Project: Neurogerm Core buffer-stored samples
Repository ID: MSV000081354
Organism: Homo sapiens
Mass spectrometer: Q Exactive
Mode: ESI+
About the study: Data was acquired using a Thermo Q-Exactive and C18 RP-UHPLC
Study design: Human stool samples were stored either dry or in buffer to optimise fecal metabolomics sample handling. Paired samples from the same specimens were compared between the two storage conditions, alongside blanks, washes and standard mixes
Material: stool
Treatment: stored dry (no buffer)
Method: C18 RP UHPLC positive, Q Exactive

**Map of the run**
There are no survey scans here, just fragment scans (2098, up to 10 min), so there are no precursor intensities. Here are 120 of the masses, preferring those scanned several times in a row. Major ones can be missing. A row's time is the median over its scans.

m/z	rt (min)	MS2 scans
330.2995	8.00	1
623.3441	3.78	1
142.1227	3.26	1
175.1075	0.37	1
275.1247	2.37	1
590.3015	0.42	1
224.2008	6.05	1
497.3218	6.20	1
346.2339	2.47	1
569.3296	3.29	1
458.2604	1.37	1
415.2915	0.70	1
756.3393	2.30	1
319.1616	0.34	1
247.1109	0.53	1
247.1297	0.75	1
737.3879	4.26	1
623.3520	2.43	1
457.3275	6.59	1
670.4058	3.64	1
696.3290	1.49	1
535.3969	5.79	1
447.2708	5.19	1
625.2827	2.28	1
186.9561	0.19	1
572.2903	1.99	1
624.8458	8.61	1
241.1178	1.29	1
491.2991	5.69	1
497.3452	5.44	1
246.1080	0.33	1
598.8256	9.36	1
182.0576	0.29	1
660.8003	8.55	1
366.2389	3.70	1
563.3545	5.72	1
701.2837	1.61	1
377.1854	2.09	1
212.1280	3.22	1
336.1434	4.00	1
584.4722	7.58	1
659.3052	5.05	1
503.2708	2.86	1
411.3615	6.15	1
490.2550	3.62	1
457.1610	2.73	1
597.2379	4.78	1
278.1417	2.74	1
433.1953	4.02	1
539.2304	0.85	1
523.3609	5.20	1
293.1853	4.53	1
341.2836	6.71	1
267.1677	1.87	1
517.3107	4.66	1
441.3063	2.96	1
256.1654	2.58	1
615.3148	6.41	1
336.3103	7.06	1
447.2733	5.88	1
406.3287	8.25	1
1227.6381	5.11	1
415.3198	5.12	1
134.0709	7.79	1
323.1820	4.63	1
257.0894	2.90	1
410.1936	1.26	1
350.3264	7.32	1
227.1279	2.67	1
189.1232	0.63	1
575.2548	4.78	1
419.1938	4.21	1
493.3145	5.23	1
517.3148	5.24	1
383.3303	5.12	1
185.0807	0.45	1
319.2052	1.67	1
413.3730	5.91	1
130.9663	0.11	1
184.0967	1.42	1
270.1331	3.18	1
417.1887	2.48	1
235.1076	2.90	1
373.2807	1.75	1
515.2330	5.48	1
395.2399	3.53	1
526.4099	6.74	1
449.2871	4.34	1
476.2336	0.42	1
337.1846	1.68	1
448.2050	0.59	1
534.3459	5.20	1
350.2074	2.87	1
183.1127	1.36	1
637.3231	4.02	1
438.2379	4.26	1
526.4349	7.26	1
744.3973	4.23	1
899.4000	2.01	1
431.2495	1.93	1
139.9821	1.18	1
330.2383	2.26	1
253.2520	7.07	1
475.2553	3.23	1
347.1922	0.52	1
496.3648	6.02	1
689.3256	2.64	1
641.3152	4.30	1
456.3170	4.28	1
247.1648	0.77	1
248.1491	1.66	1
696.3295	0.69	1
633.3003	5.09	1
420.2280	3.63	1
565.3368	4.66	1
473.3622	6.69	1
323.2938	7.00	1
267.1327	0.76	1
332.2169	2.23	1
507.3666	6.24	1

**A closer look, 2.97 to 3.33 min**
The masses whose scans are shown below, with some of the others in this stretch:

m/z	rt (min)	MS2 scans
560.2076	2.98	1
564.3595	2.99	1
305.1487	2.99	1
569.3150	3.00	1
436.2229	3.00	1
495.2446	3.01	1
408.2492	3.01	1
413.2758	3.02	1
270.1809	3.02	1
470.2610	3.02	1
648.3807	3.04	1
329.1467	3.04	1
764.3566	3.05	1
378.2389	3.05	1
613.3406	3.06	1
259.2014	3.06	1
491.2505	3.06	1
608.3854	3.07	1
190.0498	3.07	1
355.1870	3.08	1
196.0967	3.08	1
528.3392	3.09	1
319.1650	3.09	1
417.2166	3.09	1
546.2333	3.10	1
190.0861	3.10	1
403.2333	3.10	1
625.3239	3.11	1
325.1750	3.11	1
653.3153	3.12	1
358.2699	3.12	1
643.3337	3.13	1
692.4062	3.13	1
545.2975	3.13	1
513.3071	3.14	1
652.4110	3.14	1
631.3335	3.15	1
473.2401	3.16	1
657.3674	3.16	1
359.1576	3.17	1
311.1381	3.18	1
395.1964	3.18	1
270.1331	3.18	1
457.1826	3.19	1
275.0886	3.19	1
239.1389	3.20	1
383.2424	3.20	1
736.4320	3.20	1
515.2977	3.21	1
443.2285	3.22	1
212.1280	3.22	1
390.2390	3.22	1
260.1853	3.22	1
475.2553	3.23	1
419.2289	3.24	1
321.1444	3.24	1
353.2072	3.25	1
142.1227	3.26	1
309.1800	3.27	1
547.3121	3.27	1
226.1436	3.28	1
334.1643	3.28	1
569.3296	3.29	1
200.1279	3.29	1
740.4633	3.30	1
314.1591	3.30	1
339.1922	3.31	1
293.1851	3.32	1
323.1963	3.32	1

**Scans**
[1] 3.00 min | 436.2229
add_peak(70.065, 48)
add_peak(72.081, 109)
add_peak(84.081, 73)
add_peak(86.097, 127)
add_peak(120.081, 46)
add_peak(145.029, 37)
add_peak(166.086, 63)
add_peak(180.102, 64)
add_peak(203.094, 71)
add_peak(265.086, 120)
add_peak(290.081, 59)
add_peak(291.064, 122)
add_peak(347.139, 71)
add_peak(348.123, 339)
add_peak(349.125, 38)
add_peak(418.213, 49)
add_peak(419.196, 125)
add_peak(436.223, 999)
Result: Ion C25H30N3O4+, likely [M+H]+ of C25H29N3O4; structure open. Estimated probability 0.87.
Assigned peaks: 70.065 C4H8N+; 72.081 C4H10N+; 84.081 C5H10N+; 86.097 C5H12N+; 120.081 C8H10N+; 145.029 C9H5O2+; 166.086 C9H12NO2+; 180.102 C10H14NO2+; 203.094 C12H13NO2+•; 265.086 C17H13O3+ (C8H17N3O lost); 290.081 C18H12NO3+ (C7H18N2O lost); 291.064 C18H11O4+ (C7H19N3 lost); 347.139 C21H19N2O3+ (C4H11NO lost); 348.123 C21H18NO4+ (C4H12N2 lost); 418.213 C25H28N3O3+ (H2O lost); 419.196 C25H27N2O4+ (NH3 lost); 436.223 C25H30N3O4+ (precursor)
Ranked candidates for C25H29N3O4 [M+H]+: Cadabicine, O=C1C=Cc2ccc(O)c(c2)Oc2ccc(cc2)C=CC(=O)NCCCNCCCCN1 0.22; O=C1C=Cc2ccc(cc2)Oc2cc(ccc2O)C=CC(=O)NCCCNCCCCN1 (in silico) 0.06; other 0.72

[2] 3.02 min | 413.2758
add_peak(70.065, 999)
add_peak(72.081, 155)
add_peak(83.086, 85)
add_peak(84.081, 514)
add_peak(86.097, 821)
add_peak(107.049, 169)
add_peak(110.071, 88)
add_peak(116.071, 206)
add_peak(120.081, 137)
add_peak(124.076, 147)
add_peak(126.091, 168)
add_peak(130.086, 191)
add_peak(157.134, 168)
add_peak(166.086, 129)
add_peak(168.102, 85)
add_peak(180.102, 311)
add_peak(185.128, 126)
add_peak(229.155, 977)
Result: Ion C20H37N4O5+, likely [M+H]+ of C20H36N4O5; structure open. Estimated probability 0.87. Class: Polypeptides. This scan alone may not settle the call.
Assigned peaks: 70.065 C4H8N+; 72.081 C4H10N+; 83.086 C6H11+; 84.081 C5H10N+; 86.097 C5H12N+; 107.049 C7H7O+; 110.071 C5H8N3+; 116.071 C5H10NO2+; 120.081 C8H10N+; 124.076 C7H10NO+; 126.091 C7H12NO+; 130.086 C6H12NO2+; 157.134 C8H17N2O+; 166.086 C9H12NO2+; 168.102 C9H14NO2+; 180.102 C10H14NO2+; 185.128 C9H17N2O2+; 229.155 C11H21N2O3+ (C9H16N2O2 lost)

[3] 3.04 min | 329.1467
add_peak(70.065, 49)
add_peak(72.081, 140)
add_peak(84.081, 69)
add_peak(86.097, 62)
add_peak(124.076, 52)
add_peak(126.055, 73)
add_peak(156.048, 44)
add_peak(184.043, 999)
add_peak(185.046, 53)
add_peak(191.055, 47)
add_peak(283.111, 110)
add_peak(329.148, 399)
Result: Composition C16H22N2NaO4+; not identified further. This ion alone may not settle the call. Much of the strong signal is not assigned to this ion.

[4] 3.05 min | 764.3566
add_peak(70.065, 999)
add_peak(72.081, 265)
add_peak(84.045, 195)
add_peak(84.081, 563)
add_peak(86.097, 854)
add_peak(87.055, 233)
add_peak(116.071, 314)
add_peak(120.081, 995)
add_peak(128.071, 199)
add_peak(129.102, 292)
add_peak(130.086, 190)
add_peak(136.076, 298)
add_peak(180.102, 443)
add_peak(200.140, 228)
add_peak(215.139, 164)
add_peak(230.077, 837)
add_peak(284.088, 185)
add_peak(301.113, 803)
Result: Fragments with one fitting formula: 136.076 C8H10NO+, 130.086 C6H12NO2+, 120.081 C8H10N+, 116.071 C5H10NO2+, 87.055 C3H7N2O+, 86.097 C5H12N+, 84.081 C5H10N+, 84.045 C4H6NO+, 72.081 C4H10N+, 70.065 C4H8N+. Commonly read as 136.076 (tyrosine immonium), 120.081 (phenylalanine immonium), 84.081 (lysine or pipecolate immonium), though other structures fit. No confident formula. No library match.

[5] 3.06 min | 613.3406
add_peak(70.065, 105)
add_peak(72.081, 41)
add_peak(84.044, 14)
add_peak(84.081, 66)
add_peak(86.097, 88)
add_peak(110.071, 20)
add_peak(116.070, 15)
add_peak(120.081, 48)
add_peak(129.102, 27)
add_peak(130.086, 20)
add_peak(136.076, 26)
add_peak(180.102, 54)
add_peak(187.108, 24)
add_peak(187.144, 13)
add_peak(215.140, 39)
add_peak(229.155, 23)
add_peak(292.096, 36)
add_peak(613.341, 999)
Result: Fragments with one fitting formula: 136.076 C8H10NO+, 120.081 C8H10N+, 116.070 C5H10NO2+, 86.097 C5H12N+, 84.081 C5H10N+, 84.044 C4H6NO+, 72.081 C4H10N+, 70.065 C4H8N+. Commonly read as 136.076 (tyrosine immonium), 120.081 (phenylalanine immonium), 86.097 (leucine or isoleucine immonium), though other structures fit. No confident formula. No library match.

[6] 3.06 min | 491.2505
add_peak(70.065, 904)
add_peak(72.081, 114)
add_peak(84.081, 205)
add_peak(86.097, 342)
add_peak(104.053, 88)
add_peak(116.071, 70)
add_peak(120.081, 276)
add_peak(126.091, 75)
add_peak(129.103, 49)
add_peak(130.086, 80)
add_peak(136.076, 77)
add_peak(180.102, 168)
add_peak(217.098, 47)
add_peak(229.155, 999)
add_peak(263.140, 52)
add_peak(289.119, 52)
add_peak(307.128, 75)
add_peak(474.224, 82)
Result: Ion C24H35N4O7+, likely [M+H]+ of C24H34N4O7; structure open. Estimated probability 0.82.
Assigned peaks: 70.065 C4H8N+; 72.081 C4H10N+; 84.081 C5H10N+; 86.097 C5H12N+; 116.071 C5H10NO2+; 120.081 C8H10N+; 126.091 C7H12NO+; 129.103 C6H13N2O+; 130.086 C6H12NO2+; 136.076 C8H10NO+; 180.102 C10H14NO2+; 217.098 C12H13N2O2+; 229.155 C11H21N2O3+; 263.140 C14H19N2O3+; 289.119 C15H17N2O4+; 307.128 C15H19N2O5+ (C9H16N2O2 lost); 474.224 C24H32N3O7+ (NH3 lost)
Ranked candidates for C24H34N4O7 [M+H]+: CCC(C)C(NC(=O)C(N)CC(=O)O)C(=O)N1CCCC1C(=O)NC(Cc1ccccc1)C(=O)O 0.07; CC(C)CC(N)C(=O)NC(CC(=O)O)C(=O)N1CCCC1C(=O)NC(Cc1ccccc1)C(=O)O (in silico) 0.03; other 0.90

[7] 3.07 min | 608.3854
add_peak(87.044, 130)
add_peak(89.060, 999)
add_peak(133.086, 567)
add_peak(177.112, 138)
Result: Level 3: C26H54O14 | [M+NH4]+ | HO-PEG13-OH or isomer | OCCOCCOCCOCCOCCOCCOCCOCCOCCOCCOCCOCCOCCO.
Assigned peaks: 87.044 C4H7O2+; 89.060 C4H9O2+; 133.086 C6H13O3+; 177.112 C8H17O4+

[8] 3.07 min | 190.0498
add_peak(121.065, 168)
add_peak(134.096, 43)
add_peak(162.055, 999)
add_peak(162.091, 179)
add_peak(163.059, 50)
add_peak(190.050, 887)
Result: [M+H]+ of C10H7NO3; best candidate, uncertain: Kynurenic acid, O=C(O)c1cc(=O)c2ccccc2[nH]1. Estimated probability 0.53.
Assigned peaks: 162.055 C9H8NO2+ (CO lost); 190.050 C10H8NO3+ (precursor)
Ranked candidates for C10H7NO3 [M+H]+: Kynurenic acid, O=C(O)c1cc(=O)c2ccccc2[nH]1 0.53; 8-hydroxy-2-quinolinecarboxylic acid, O=C(O)c1ccc2cccc(O)c2n1 0.07; other 0.40

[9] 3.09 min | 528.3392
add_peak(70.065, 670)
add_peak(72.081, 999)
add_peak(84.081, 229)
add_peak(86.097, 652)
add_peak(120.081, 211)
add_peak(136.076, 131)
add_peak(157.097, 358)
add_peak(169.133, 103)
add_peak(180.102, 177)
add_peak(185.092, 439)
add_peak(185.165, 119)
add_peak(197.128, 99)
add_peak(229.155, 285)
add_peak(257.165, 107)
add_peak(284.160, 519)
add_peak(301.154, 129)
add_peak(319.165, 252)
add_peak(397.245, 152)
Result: Ion C25H46N5O7+, likely [M+H]+ of C25H45N5O7; structure open. Estimated probability 0.76.
Assigned peaks: 70.065 C4H8N+; 72.081 C4H10N+; 84.081 C5H10N+; 86.097 C5H12N+; 120.081 C8H10N+; 136.076 C8H10NO+; 157.097 C7H13N2O2+; 169.133 C9H17N2O+; 180.102 C10H14NO2+; 185.092 C8H13N2O3+; 185.165 C10H21N2O+; 197.128 C10H17N2O2+; 229.155 C11H21N2O3+; 257.165 C16H21N2O+; 284.160 C13H22N3O4+; 397.245 C19H33N4O5+ (C6H13NO2 lost)

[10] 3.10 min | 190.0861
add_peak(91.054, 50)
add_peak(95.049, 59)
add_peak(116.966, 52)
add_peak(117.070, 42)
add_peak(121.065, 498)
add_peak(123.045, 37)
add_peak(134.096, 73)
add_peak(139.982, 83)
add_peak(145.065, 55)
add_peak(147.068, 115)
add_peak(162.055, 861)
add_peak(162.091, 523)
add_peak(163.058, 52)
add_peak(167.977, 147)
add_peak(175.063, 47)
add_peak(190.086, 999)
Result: Tentative composition C11H12NO2+. Estimated probability 0.70.
Assigned peaks: 91.054 C7H7+ (C4H5NO2 lost); 95.049 C6H7O+ (C5H5NO lost); 117.070 C9H9+ (C2H3NO2 lost); 121.065 C8H9O+ (C3H3NO lost); 123.045 C7H7O2+ (C4H5N lost); 134.096 C9H12N+ (C2O2 lost); 145.065 C10H9O+ (CH3NO lost); 147.068 C9H9NO+•; 162.055 C9H8NO2+ (C2H4 lost); 162.091 C10H12NO+ (CO lost); 190.086 C11H12NO2+ (precursor)

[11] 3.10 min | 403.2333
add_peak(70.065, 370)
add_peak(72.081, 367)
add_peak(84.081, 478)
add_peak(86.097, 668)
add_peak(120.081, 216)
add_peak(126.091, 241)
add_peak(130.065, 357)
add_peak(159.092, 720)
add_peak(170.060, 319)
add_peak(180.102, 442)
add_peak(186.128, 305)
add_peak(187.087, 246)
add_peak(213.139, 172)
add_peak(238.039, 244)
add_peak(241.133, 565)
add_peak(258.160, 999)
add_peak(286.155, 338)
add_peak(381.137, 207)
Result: Tentative composition C21H31N4O4+. Estimated probability 0.70.
Assigned peaks: 70.065 C4H8N+; 72.081 C4H10N+; 84.081 C5H10N+; 86.097 C5H12N+; 120.081 C8H10N+; 126.091 C7H12NO+; 130.065 C9H8N+; 159.092 C10H11N2+; 170.060 C11H8NO+; 180.102 C10H14NO2+; 186.128 C13H16N+; 187.087 C11H11N2O+; 213.139 C14H17N2+ (C7H14N2O4 lost); 241.133 C15H17N2O+ (C6H14N2O3 lost); 258.160 C15H20N3O+ (C6H11NO3 lost); 286.155 C16H20N3O2+ (C5H11NO2 lost)
Ranked candidates for C21H30N4O4 [M+H]+: CC(C)C(NC(=O)C(NC(=O)C(N)Cc1c[nH]c2ccccc12)C(C)C)C(=O)O 0.15; CC(C)C(N)C(=O)NC(Cc1c[nH]c2ccccc12)C(=O)NC(C(=O)O)C(C)C 0.12; other 0.73

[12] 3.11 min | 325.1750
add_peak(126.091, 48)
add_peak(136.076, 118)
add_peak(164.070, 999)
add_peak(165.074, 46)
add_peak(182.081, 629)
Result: Tentative composition C16H25N2O5+. The call may need more than this one scan. Estimated probability 0.72.
Assigned peaks: 126.091 C7H12NO+ (C9H13NO4 lost); 136.076 C8H10NO+ (C8H15NO4 lost); 164.070 C9H10NO2+ (C7H15NO3 lost); 182.081 C9H12NO3+ (C7H13NO2 lost)

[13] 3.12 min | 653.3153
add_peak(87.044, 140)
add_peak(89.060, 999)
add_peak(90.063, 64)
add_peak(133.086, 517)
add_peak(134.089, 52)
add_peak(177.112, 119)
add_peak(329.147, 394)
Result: Fragments with one fitting formula: 89.060 C4H9O2+, 87.044 C4H7O2+. Commonly read as 89.060 (polyethylene glycol unit), though other structures fit. No confident formula. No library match.

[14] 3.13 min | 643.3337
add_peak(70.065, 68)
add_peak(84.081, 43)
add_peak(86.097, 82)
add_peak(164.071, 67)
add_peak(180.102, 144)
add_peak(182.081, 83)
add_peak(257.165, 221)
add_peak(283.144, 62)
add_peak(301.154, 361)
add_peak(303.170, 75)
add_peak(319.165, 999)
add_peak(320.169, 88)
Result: Fragments with one fitting formula: 86.097 C5H12N+, 70.065 C4H8N+. No confident formula. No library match.

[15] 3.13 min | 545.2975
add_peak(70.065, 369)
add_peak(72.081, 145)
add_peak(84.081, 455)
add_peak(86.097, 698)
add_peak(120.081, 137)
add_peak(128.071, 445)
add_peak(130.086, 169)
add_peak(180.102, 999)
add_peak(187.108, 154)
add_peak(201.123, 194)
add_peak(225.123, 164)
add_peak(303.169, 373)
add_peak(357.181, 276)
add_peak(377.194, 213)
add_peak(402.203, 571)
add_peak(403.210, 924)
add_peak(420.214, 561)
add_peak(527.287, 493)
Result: Precursor loses H2O to 527.287. Fragments with one fitting formula: 130.086 C6H12NO2+, 120.081 C8H10N+, 86.097 C5H12N+, 84.081 C5H10N+, 72.081 C4H10N+, 70.065 C4H8N+. Commonly read as 86.097 (leucine or isoleucine immonium), 84.081 (lysine or pipecolate immonium), 70.065 (proline immonium), though other structures fit. Ranked ion formulas (unconfirmed): C28H41N4O7+ 0.13. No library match.

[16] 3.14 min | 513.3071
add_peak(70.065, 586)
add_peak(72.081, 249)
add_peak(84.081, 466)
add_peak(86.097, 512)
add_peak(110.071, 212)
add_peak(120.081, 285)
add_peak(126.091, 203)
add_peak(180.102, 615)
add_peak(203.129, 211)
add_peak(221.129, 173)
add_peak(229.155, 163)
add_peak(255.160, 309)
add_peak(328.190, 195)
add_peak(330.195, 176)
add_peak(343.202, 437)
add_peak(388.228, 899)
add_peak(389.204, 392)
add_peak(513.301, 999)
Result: Fragments with one fitting formula: 120.081 C8H10N+, 86.097 C5H12N+, 84.081 C5H10N+, 72.081 C4H10N+, 70.065 C4H8N+. Commonly read as 120.081 (phenylalanine immonium), 86.097 (leucine or isoleucine immonium), 84.081 (lysine or pipecolate immonium), though other structures fit. No confident formula. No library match.

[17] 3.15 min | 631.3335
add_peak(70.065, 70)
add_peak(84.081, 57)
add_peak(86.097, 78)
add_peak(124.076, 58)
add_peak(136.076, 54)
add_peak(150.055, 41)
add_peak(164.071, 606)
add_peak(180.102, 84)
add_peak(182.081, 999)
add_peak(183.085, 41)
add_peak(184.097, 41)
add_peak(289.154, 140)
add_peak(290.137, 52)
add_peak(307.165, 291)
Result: Fragments with one fitting formula: 136.076 C8H10NO+, 86.097 C5H12N+, 84.081 C5H10N+, 70.065 C4H8N+. No confident formula. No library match.

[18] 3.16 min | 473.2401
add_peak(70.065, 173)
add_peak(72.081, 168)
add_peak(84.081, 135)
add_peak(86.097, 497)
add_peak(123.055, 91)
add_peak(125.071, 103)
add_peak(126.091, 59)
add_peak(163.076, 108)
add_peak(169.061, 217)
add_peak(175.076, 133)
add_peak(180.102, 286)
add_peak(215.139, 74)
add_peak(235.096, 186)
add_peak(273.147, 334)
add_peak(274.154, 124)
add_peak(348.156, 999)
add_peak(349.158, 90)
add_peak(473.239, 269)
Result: Fragments with one fitting formula: 125.071 C6H9N2O+, 86.097 C5H12N+, 84.081 C5H10N+, 72.081 C4H10N+, 70.065 C4H8N+. Commonly read as 86.097 (leucine or isoleucine immonium), 70.065 (proline immonium), though other structures fit. No confident formula. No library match.

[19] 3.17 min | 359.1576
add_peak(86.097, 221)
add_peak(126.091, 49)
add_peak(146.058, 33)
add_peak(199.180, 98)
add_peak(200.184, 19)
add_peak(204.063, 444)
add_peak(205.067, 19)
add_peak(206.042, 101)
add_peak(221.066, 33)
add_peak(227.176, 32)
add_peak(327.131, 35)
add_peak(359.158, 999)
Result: Ion C17H24N2NaO5+, likely [M+Na]+ of C17H24N2O5; structure open. Estimated probability 0.77.
Assigned peaks: 86.097 C5H12N+; 126.091 C7H12NO+; 146.058 C7H9NNaO+; 204.063 C9H11NNaO3+ (C8H13NO2 lost); 206.042 C8H9NNaO4+ (C9H15NO lost); 327.131 C16H20N2NaO4+ (CH4O lost); 359.158 C17H24N2NaO5+ (precursor)

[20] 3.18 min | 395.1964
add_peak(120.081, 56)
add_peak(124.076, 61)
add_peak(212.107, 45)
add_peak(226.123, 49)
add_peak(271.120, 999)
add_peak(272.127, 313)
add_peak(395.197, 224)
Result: Tentative composition C23H27N2O4+. Estimated probability 0.81.
Assigned peaks: 120.081 C8H10N+; 124.076 C7H10NO+; 212.107 C14H14NO+ (C9H13NO3 lost); 226.123 C15H16NO+ (C8H11NO3 lost); 271.120 C16H17NO3+•; 272.127 C16H18NO3+ (C7H9NO lost); 395.197 C23H27N2O4+ (precursor)

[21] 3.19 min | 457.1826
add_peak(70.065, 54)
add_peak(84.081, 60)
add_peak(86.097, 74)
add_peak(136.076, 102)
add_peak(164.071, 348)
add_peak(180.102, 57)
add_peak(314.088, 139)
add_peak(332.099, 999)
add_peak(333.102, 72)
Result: Fragments with one fitting formula: 86.097 C5H12N+, 84.081 C5H10N+, 70.065 C4H8N+. No confident formula. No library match.

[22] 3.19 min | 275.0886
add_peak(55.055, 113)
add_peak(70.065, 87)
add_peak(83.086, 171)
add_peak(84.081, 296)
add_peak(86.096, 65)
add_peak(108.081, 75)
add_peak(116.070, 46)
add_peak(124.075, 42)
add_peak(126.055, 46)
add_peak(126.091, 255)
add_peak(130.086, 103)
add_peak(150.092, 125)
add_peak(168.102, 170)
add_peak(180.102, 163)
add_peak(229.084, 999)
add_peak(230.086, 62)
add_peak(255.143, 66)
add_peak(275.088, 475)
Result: Precursor loses CH2O2 to 229.084. Fragments with one fitting formula: 130.086 C6H12NO2+, 108.081 C7H10N+, 86.096 C5H12N+, 84.081 C5H10N+, 83.086 C6H11+, 70.065 C4H8N+, 55.055 C4H7+. Commonly read as 84.081 (lysine or pipecolate immonium), though other structures fit. Ranked ion formulas (unconfirmed): C11H19N2O2S2+ 0.17. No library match.

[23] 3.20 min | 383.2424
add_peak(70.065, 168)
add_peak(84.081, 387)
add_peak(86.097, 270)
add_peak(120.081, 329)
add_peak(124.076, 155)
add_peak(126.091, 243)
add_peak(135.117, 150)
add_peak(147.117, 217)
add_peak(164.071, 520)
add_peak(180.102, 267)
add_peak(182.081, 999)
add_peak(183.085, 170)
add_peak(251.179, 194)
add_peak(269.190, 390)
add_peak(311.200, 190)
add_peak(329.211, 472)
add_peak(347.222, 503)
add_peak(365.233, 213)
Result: Precursor loses H2O to 365.233, 2 H2O to 347.222, 3 H2O to 329.211. Fragments with one fitting formula: 147.117 C11H15+, 135.117 C10H15+, 120.081 C8H10N+, 86.097 C5H12N+, 84.081 C5H10N+, 70.065 C4H8N+. Commonly read as 120.081 (phenylalanine immonium), 86.097 (leucine or isoleucine immonium), 84.081 (lysine or pipecolate immonium), though other structures fit. No confident formula. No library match.

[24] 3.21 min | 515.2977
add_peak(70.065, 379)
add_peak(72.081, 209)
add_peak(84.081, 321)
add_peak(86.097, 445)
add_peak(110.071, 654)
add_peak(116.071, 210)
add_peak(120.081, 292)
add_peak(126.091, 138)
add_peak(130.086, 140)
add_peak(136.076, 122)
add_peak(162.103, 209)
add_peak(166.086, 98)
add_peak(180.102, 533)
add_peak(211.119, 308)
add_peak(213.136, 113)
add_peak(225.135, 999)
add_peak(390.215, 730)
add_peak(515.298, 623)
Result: Fragments with one fitting formula: 130.086 C6H12NO2+, 120.081 C8H10N+, 116.071 C5H10NO2+, 86.097 C5H12N+, 84.081 C5H10N+, 72.081 C4H10N+, 70.065 C4H8N+. Commonly read as 120.081 (phenylalanine immonium), 86.097 (leucine or isoleucine immonium), 84.081 (lysine or pipecolate immonium), though other structures fit. No confident formula. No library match.

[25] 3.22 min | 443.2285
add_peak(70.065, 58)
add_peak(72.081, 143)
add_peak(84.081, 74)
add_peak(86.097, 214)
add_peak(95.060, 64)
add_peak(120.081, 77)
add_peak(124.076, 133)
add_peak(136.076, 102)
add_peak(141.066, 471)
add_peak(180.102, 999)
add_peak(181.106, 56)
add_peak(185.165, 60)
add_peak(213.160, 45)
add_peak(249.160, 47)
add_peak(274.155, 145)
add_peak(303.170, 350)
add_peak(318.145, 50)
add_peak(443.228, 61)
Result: Fragments with one fitting formula: 141.066 C6H9N2O2+, 120.081 C8H10N+, 95.060 C5H7N2+, 86.097 C5H12N+, 84.081 C5H10N+, 72.081 C4H10N+, 70.065 C4H8N+. Commonly read as 86.097 (leucine or isoleucine immonium), though other structures fit. Ranked ion formulas (unconfirmed): C23H31N4O5+ 0.28. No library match.

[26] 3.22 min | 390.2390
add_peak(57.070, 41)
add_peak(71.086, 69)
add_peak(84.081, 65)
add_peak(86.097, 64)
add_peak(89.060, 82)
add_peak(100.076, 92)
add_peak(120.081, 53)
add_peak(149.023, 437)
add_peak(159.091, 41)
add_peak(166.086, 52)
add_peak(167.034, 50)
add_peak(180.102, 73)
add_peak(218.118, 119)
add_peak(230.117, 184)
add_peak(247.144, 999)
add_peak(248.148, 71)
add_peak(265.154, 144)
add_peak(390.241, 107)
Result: Fragments with one fitting formula: 120.081 C8H10N+, 89.060 C4H9O2+, 86.097 C5H12N+, 84.081 C5H10N+, 71.086 C5H11+. Ranked ion formulas (unconfirmed): C21H32N3O4+ 0.19. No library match.

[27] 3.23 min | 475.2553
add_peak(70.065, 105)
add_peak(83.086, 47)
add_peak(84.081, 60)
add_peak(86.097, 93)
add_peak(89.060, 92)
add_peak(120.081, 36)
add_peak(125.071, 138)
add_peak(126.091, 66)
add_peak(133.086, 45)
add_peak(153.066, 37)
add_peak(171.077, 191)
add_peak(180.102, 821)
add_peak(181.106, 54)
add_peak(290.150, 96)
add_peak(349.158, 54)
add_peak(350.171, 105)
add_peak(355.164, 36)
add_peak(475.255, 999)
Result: Fragments with one fitting formula: 89.060 C4H9O2+, 86.097 C5H12N+, 84.081 C5H10N+, 83.086 C6H11+, 70.065 C4H8N+. Ranked ion formulas (unconfirmed): C24H35N4O6+ 0.25. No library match.

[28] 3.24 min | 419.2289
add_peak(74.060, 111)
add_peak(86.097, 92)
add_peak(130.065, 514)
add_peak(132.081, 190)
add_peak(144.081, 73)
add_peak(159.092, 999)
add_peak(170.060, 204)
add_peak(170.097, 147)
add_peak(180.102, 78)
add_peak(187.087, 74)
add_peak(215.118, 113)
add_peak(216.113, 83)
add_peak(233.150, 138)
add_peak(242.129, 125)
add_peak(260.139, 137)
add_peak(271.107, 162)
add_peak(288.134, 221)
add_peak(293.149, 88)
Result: Tentatively CC(C)CC(NC(=O)C(NC(=O)C(N)Cc1c[nH]c2ccccc12)C(C)O)C(=O)O or a related isomer (C21H30N4O5, [M+H]+). Estimated probability 0.52.
Assigned peaks: 74.060 C3H8NO+; 86.097 C5H12N+; 130.065 C9H8N+; 132.081 C9H10N+; 144.081 C10H10N+; 159.092 C10H11N2+; 170.060 C11H8NO+; 170.097 C12H12N+; 180.102 C10H14NO2+; 187.087 C11H11N2O+; 215.118 C13H15N2O+; 216.113 C12H14N3O+; 233.150 C10H21N2O4+ (C11H10N2O lost); 242.129 C14H16N3O+ (C7H15NO4 lost); 260.139 C14H18N3O2+ (C7H13NO3 lost); 271.107 C15H15N2O3+ (C6H16N2O2 lost); 288.134 C15H18N3O3+ (C6H13NO2 lost); 293.149 C15H21N2O4+ (C6H10N2O lost)
Ranked candidates for C21H30N4O5 [M+H]+: CC(C)CC(NC(=O)C(NC(=O)C(N)Cc1c[nH]c2ccccc12)C(C)O)C(=O)O 0.36; CCC(C)C(NC(=O)C(NC(=O)C(N)Cc1c[nH]c2ccccc12)C(C)O)C(=O)O 0.07; other 0.57

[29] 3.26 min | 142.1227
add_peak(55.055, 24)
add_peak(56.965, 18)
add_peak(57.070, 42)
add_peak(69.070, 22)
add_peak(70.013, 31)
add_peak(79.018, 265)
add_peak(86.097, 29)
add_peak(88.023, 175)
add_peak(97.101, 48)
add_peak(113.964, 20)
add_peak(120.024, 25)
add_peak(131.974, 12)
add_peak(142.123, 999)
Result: Tentative composition C8H16NO+. The call may need more than this one scan.

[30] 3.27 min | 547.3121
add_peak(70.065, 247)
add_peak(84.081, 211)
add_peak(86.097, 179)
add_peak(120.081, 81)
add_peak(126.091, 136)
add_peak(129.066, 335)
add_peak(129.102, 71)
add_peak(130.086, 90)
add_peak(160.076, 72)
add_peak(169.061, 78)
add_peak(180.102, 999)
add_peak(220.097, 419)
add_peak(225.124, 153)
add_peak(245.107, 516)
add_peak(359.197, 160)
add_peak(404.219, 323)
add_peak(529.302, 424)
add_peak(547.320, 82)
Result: Precursor loses H2O to 529.302. Fragments with one fitting formula: 130.086 C6H12NO2+, 129.066 C5H9N2O2+, 120.081 C8H10N+, 86.097 C5H12N+, 84.081 C5H10N+, 70.065 C4H8N+. Commonly read as 86.097 (leucine or isoleucine immonium), 84.081 (lysine or pipecolate immonium), 70.065 (proline immonium), though other structures fit. Ranked ion formulas (unconfirmed): C28H43N4O7+ 0.41. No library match.

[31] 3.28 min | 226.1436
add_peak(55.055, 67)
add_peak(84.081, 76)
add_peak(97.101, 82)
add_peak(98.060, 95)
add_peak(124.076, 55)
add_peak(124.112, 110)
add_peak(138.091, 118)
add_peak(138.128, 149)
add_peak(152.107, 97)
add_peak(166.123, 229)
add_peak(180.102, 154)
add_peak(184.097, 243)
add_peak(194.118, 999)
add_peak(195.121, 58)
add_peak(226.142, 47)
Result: Ion C12H20NO3+, likely [M+H]+ of C12H19NO3; structure open. Estimated probability 0.84.
Assigned peaks: 55.055 C4H7+ (C8H13NO3 lost); 84.081 C5H10N+ (C7H10O3 lost); 97.101 C7H13+ (C5H7NO3 lost); 98.060 C5H8NO+ (C7H12O2 lost); 124.076 C7H10NO+ (C5H10O2 lost); 124.112 C8H14N+ (C4H6O3 lost); 138.091 C8H12NO+ (C4H8O2 lost); 138.128 C9H16N+ (C3H4O3 lost); 152.107 C9H14NO+ (C3H6O2 lost); 166.123 C10H16NO+ (C2H4O2 lost); 180.102 C10H14NO2+ (C2H6O lost); 184.097 C9H14NO3+ (C3H6 lost); 194.118 C11H16NO2+ (CH4O lost); 226.142 C12H20NO3+ (precursor)

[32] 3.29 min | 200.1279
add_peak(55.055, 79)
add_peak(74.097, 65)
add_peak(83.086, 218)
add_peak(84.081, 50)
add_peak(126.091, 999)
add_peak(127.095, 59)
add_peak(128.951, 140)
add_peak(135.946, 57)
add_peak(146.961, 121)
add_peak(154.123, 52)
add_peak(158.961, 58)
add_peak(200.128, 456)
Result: Ion C10H18NO3+, likely [M+H]+ of C10H17NO3; structure open. Estimated probability 0.84.
Assigned peaks: 55.055 C4H7+ (C6H11NO3 lost); 74.097 C4H12N+ (C6H6O3 lost); 83.086 C6H11+ (C4H7NO3 lost); 84.081 C5H10N+ (C5H8O3 lost); 126.091 C7H12NO+ (C3H6O2 lost); 154.123 C9H16NO+ (CH2O2 lost); 200.128 C10H18NO3+ (precursor)

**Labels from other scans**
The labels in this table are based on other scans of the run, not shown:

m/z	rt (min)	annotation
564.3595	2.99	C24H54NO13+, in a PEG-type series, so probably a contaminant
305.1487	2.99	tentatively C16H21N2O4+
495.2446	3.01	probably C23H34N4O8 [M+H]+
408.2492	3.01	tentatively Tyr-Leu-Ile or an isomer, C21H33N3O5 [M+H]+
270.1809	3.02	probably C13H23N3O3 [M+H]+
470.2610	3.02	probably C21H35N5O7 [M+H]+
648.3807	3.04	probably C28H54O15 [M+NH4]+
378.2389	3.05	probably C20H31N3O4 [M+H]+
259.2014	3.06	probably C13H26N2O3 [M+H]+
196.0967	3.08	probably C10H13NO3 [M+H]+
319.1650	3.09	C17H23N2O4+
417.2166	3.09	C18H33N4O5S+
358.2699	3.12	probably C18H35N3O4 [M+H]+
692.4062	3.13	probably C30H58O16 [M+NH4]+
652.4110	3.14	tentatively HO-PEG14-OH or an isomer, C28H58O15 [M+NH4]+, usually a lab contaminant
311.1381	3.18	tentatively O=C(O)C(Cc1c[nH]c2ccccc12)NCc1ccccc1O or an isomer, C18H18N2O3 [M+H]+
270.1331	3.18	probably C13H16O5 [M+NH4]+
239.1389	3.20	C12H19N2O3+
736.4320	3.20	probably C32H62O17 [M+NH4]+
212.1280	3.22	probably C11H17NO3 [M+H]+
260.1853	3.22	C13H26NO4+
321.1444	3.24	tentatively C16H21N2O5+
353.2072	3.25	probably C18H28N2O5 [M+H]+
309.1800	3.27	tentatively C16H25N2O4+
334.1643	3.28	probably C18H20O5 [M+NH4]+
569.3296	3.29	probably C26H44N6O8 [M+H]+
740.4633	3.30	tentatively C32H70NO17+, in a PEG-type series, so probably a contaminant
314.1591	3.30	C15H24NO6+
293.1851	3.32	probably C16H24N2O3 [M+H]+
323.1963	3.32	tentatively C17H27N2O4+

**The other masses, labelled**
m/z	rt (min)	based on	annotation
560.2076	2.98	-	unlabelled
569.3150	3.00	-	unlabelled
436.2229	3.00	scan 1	probably C25H29N3O4 [M+H]+
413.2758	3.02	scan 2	probably C20H36N4O5 [M+H]+
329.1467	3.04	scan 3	probably C16H22N2NaO4+ (the spectrum may be mixed)
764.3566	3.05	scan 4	unlabelled
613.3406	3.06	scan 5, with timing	probably [M+Na]+ of the molecule that gives 608.3854 (tentatively HO-PEG13-OH or an isomer), usually a lab contaminant
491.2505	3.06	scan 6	probably C24H34N4O7 [M+H]+
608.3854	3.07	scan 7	tentatively HO-PEG13-OH or an isomer, C26H54O14 [M+NH4]+, usually a lab contaminant
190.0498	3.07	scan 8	tentatively Kynurenic acid, C10H7NO3 [M+H]+
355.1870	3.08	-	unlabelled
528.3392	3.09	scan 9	probably C25H45N5O7 [M+H]+
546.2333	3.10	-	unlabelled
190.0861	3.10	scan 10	tentatively C11H12NO2+
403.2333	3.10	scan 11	tentatively C21H31N4O4+
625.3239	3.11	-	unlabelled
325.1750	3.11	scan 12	tentatively C16H25N2O5+
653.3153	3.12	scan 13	unlabelled
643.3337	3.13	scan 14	unlabelled
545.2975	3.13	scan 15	unlabelled
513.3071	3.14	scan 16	unlabelled
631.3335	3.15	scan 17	unlabelled
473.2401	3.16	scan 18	unlabelled
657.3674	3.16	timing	probably [M+Na]+ of the molecule that gives 652.4110 (tentatively HO-PEG14-OH or an isomer), usually a lab contaminant
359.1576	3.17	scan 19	probably C17H24N2O5 [M+Na]+
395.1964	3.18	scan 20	tentatively C23H27N2O4+
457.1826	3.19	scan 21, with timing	probably [M+K]+ of the molecule that gives 419.2289 (C21H30N4O5)
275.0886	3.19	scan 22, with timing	probably [M+Na]+ of the molecule that gives 270.1331 (C13H16O5)
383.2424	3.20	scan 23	unlabelled
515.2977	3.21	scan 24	unlabelled
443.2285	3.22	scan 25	unlabelled
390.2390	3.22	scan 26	unlabelled
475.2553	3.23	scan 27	unlabelled
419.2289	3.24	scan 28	tentatively CC(C)CC(NC(=O)C(NC(=O)C(N)Cc1c[nH]c2ccccc12)C(C)O)C(=O)O or an isomer, C21H30N4O5 [M+H]+
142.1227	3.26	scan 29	tentatively C8H16NO+
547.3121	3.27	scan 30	unlabelled
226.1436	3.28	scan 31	probably C12H19NO3 [M+H]+
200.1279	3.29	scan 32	probably C10H17NO3 [M+H]+
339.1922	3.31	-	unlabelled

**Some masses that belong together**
- At 3.07 min, 2 masses probably come from one molecule, tentatively HO-PEG13-OH or an isomer (C26H54O14), usually a lab contaminant: 608.3854 [M+NH4]+ and 613.3406 [M+Na]+.
- At 3.14 min, 2 masses probably come from one molecule, tentatively HO-PEG14-OH or an isomer (C28H58O15), usually a lab contaminant: 652.4110 [M+NH4]+ and 657.3674 [M+Na]+.
- At 3.18 min, 2 masses probably come from one molecule, C13H16O5: 270.1331 [M+NH4]+ and 275.0886 [M+Na]+.
- At 3.24 min, 2 masses probably come from one molecule, tentatively CC(C)CC(NC(=O)C(NC(=O)C(N)Cc1c[nH]c2ccccc12)C(C)O)C(=O)O or an isomer (C21H30N4O5): 419.2289 [M+H]+ and 457.1826 [M+K]+.